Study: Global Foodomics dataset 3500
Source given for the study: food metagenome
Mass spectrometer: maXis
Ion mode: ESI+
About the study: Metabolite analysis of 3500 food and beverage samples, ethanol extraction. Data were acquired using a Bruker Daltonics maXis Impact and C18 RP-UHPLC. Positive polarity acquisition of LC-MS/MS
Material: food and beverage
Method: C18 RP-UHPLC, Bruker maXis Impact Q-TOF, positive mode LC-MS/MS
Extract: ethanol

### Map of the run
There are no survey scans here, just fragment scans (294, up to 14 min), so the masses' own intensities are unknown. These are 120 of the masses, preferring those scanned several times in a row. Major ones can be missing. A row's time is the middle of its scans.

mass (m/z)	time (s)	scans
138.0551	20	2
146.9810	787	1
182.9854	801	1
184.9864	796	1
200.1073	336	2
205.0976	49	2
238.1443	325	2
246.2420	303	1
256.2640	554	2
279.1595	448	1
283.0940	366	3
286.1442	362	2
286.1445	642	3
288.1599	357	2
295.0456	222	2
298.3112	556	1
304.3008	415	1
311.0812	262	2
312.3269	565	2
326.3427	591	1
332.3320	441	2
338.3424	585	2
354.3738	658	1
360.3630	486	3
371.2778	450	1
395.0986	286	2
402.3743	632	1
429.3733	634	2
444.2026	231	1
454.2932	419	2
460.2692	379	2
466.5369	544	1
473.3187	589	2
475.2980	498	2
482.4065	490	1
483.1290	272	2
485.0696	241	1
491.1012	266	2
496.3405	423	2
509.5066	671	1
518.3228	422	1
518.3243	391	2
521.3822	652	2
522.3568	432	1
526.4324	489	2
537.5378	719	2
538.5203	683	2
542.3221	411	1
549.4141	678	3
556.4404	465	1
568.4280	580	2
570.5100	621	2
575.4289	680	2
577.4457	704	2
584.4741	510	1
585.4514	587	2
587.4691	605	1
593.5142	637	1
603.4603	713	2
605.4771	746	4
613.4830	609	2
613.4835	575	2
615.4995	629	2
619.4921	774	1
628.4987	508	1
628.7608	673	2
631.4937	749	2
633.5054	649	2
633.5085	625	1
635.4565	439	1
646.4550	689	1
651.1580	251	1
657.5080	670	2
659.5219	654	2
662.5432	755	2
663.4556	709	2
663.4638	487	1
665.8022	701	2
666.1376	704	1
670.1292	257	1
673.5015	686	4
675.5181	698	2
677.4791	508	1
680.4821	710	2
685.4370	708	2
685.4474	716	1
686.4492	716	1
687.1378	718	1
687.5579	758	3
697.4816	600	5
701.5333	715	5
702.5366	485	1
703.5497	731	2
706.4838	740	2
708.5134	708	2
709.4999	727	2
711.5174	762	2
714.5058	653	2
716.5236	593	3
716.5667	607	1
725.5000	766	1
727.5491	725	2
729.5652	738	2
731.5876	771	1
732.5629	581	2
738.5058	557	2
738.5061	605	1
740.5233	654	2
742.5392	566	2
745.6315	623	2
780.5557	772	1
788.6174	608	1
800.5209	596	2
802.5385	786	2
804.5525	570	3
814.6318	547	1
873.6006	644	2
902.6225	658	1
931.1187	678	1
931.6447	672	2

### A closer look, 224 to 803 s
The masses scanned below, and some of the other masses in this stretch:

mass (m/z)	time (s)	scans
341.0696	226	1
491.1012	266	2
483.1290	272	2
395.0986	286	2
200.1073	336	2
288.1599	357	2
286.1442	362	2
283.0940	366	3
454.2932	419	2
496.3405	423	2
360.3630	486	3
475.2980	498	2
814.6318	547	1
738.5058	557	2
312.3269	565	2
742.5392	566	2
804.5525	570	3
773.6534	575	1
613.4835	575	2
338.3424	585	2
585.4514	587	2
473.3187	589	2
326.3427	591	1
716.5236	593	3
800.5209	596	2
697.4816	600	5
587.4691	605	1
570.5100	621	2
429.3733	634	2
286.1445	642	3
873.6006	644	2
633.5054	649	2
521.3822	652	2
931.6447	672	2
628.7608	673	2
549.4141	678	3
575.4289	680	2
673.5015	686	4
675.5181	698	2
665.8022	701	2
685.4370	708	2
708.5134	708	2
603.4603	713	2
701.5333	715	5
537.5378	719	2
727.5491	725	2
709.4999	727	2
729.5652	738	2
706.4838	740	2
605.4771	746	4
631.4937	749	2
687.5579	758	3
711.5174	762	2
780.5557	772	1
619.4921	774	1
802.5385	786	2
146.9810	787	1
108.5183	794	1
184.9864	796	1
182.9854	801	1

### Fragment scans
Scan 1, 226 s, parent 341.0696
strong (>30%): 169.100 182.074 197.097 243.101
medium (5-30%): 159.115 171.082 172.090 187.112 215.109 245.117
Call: Composition C15H17O7S+; not identified further.
Ranked candidates for C15H16O7S [M+H]+:
C=C1C(=O)OC2C1CCC(C)=C1C(=O)C=C(COS(=O)(=O)O)C12: 20%
C=C1C(=O)OC2C3C(C)=CC(=O)C3=C(C)CC(OS(=O)(=O)O)C12: 5%
other: 75%
Fragment ions:
171.082: C12H11O+ (loss of C3H6O6S)
172.090: C12H12O+•
182.074: C13H10O+•
187.112: C13H15O+ (loss of C2H2O6S)
197.097: C14H13O+ (loss of CH4O6S)
215.109: C14H15O2+ (loss of CH2O5S)
245.117: C15H17O3+ (loss of O4S)

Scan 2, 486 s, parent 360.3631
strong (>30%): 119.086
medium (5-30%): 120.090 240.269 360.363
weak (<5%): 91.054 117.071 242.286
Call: Composition C25H46N+; not identified further. Class: Benzene and substituted derivatives.
Fragment ions:
91.054: C7H7+
119.086: C9H11+
240.269: C16H34N+ (loss of C9H12)
360.363: C25H46N+ precursor

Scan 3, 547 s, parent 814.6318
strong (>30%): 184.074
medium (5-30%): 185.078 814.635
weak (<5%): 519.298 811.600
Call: phosphatidylcholine; PC 38:2; C46H88NO8P; [M+H]+.
Fragment ions:
184.074: C5H15NO4P+
814.635: C46H89NO8P+ precursor

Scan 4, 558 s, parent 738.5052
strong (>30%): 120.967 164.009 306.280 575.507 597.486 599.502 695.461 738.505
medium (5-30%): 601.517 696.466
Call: Composition C39H74NNaO8P+; not identified further. Class: Glycerophospholipids.
Fragment ions:
164.009: C2H8NNaO4P+
597.486: C37H66NaO4+ (loss of C2H8NO4P)
599.502: C37H68NaO4+ (loss of C2H6NO4P)
601.517: C37H70NaO4+ (loss of C2H4NO4P)
738.505: C39H74NNaO8P+ precursor

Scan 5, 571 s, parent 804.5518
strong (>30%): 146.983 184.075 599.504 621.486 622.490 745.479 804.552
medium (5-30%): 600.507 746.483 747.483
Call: Composition C44H80NNaO8P+; not identified further. Class: Glycerophospholipids.
Fragment ions:
146.983: C2H5NaO4P+
745.479: C41H71NaO8P+ (loss of C3H9N)
804.552: C44H80NNaO8P+ precursor

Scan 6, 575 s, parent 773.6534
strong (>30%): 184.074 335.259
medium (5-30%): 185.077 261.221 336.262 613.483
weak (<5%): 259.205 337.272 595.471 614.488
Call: Lipid: SM 39:1;O2 (C44H89N2O6P, [M+H]+).
Fragment ions:
184.074: C5H15NO4P+
261.221: C18H29O+
335.259: C21H35O3+

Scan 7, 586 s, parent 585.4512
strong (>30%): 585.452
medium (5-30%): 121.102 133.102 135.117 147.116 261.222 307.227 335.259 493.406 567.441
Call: Composition C37H61O5+; not identified further. Class: Glycerolipids.
Fragment ions:
121.102: C9H13+
133.102: C10H13+
135.117: C10H15+
261.222: C18H29O+
307.227: C19H31O3+
335.259: C21H35O3+
493.406: C34H53O2+ (loss of C3H8O3)
567.441: C37H59O4+ (loss of H2O)
585.452: C37H61O5+ precursor

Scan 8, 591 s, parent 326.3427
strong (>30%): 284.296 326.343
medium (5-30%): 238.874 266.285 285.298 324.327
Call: Composition C21H44NO+; not identified further.
Ranked candidates for C21H43NO [M+H]+:
N-propan-2-yloctadecanamide, CCCCCCCCCCCCCCCCCC(=O)NC(C)C: 11%
16-methyl-N-propan-2-ylheptadecanamide, CC(C)CCCCCCCCCCCCCCC(=O)NC(C)C: 7%
other: 82%
Fragment ions:
266.285: C18H36N+ (loss of C3H8O)
284.296: C18H38NO+ (loss of C3H6)
326.343: C21H44NO+ precursor

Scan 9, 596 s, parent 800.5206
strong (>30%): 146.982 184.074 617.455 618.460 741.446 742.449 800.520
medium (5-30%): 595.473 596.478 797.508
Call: Likely formula C44H76NO8P ([M+Na]+, ion C44H76NNaO8P+). Class: Glycerophospholipids.
Fragment ions:
146.982: C2H5NaO4P+
800.520: C44H76NNaO8P+ precursor

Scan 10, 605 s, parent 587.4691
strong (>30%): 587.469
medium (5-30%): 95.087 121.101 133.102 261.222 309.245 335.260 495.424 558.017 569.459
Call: Composition C37H63O5+; not identified further. Class: Glycerolipids.
Fragment ions:
95.087: C7H11+
121.101: C9H13+
133.102: C10H13+
261.222: C18H29O+
309.245: C19H33O3+
335.260: C21H35O3+
495.424: C34H55O2+ (loss of C3H8O3)
569.459: C37H61O4+ (loss of H2O)
587.469: C37H63O5+ precursor

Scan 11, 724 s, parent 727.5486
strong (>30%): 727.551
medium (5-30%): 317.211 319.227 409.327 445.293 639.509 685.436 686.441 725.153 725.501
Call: Ion formula probably C43H76NaO7+.

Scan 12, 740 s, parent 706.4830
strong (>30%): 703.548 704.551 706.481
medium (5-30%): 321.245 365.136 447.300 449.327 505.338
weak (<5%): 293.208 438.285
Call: Ion formula probably C40H69NO7P+. A better scan would help confirm this.

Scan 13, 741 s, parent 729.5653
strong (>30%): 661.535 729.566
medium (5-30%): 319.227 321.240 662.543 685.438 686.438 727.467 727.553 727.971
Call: Ion formula probably C43H78NaO7+. A better scan would help confirm this.

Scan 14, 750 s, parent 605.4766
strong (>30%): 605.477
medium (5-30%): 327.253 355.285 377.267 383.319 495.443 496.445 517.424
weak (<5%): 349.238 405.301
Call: Ion formula probably C35H66NaO6+.
Fragment ions:
349.238: C19H34NaO4+
377.267: C21H38NaO4+
383.319: C23H43O4+
405.301: C23H42NaO4+
517.424: C31H58NaO4+ (loss of C4H8O2)
605.477: C35H66NaO6+ precursor

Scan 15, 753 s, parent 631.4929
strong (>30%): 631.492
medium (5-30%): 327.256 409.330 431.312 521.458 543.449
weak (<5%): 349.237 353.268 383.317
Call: Ion formula probably C37H68NaO6+.
Fragment ions:
327.256: C19H35O4+
349.237: C19H34NaO4+
353.268: C19H38NaO4+
383.317: C23H43O4+
409.330: C23H46NaO4+
631.492: C37H68NaO6+ precursor

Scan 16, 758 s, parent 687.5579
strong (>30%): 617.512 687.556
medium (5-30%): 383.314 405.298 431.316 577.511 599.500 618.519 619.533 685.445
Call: Ion formula probably C41H76NaO6+. A better scan would help confirm this.
Fragment ions:
383.314: C21H44NaO4+
405.298: C23H42NaO4+
431.316: C25H44NaO4+
617.512: C37H70NaO5+ (loss of C4H6O)
687.556: C41H76NaO6+ precursor

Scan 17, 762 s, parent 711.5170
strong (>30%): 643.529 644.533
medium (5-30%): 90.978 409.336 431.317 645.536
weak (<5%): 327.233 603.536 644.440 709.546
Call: Ion formula probably C42H72NaO7+. This ion alone may not settle the call.

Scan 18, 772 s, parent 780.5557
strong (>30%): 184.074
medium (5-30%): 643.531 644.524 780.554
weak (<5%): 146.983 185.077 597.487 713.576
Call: Likely formula C44H78NO8P ([M+H]+, ion C44H79NO8P+). Class: Glycerophospholipids.
Fragment ions:
184.074: C5H15NO4P+
597.487: C32H70O7P+ (loss of C12H9NO)
643.531: C41H71O5+ (loss of C3H8NO3P)
780.554: C44H79NO8P+ precursor

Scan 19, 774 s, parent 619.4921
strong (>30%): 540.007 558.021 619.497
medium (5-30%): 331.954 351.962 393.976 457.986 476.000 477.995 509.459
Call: Composition C36H68NaO6+; not identified further. A better scan would help confirm this. Much of the strong signal is not assigned to this ion.

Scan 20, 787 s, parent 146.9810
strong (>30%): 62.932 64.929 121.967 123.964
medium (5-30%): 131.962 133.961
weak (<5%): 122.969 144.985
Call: Likely inorganic or metal-containing ion.

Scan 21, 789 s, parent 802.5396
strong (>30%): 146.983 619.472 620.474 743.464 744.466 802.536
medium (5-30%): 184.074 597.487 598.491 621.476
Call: Likely formula C44H78NO8P ([M+Na]+, ion C44H78NNaO8P+). Class: Glycerophospholipids.
Fragment ions:
146.983: C2H5NaO4P+
743.464: C41H69NaO8P+ (loss of C3H9N)
802.536: C44H78NNaO8P+ precursor

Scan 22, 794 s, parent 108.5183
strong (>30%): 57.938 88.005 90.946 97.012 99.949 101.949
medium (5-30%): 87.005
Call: Likely inorganic or metal-containing ion. A better scan would help confirm this.

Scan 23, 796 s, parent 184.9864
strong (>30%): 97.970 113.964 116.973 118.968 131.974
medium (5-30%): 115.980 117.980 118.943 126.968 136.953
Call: Likely inorganic or metal-containing ion. A better scan would help confirm this.

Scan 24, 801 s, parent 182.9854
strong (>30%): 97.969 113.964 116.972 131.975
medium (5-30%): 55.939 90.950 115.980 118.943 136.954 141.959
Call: Likely inorganic or metal-containing ion.

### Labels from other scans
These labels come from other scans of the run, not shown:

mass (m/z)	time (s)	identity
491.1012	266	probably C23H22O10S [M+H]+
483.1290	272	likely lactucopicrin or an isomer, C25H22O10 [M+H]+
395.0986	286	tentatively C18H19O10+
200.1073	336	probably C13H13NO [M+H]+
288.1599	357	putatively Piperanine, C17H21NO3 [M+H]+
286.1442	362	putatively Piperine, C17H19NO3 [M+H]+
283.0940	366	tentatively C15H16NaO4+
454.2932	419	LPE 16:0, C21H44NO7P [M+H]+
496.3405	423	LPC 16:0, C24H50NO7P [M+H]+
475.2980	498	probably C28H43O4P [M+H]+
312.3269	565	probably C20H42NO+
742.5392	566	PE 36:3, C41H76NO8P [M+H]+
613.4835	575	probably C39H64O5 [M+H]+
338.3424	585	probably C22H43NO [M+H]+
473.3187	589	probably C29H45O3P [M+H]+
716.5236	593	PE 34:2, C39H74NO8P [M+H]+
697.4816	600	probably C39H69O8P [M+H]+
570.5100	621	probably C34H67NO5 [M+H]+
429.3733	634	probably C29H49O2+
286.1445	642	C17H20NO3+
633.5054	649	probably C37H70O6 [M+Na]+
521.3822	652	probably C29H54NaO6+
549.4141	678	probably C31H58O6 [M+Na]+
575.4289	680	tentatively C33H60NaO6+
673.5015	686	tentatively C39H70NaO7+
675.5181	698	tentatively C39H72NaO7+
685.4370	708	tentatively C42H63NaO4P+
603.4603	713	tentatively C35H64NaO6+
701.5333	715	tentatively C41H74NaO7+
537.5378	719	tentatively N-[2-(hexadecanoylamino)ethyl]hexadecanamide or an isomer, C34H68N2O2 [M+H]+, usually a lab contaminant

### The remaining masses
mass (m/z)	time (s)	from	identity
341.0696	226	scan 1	C15H17O7S+
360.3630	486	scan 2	C25H46N+
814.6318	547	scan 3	PC 38:2, C46H88NO8P [M+H]+
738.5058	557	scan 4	C39H74NNaO8P+
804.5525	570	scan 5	C44H80NNaO8P+
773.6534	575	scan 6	SM 39:1;O2, C44H89N2O6P [M+H]+
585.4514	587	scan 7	C37H61O5+
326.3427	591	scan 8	C21H44NO+
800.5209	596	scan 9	probably C44H76NO8P [M+Na]+
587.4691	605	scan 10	C37H63O5+
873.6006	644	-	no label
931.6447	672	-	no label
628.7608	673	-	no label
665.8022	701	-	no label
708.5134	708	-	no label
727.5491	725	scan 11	tentatively C43H76NaO7+
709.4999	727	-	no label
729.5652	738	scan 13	tentatively C43H78NaO7+
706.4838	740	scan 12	tentatively C40H69NO7P+
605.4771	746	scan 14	tentatively C35H66NaO6+
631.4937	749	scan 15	tentatively C37H68NaO6+
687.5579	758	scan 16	tentatively C41H76NaO6+
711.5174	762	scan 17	tentatively C42H72NaO7+
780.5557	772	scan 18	probably C44H78NO8P [M+H]+
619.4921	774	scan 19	probably C36H68NaO6+ (the spectrum may be mixed)
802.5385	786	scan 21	probably C44H78NO8P [M+Na]+
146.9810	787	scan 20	probably an inorganic or metal-containing ion
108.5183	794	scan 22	probably an inorganic or metal-containing ion
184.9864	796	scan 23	probably an inorganic or metal-containing ion
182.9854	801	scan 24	probably an inorganic or metal-containing ion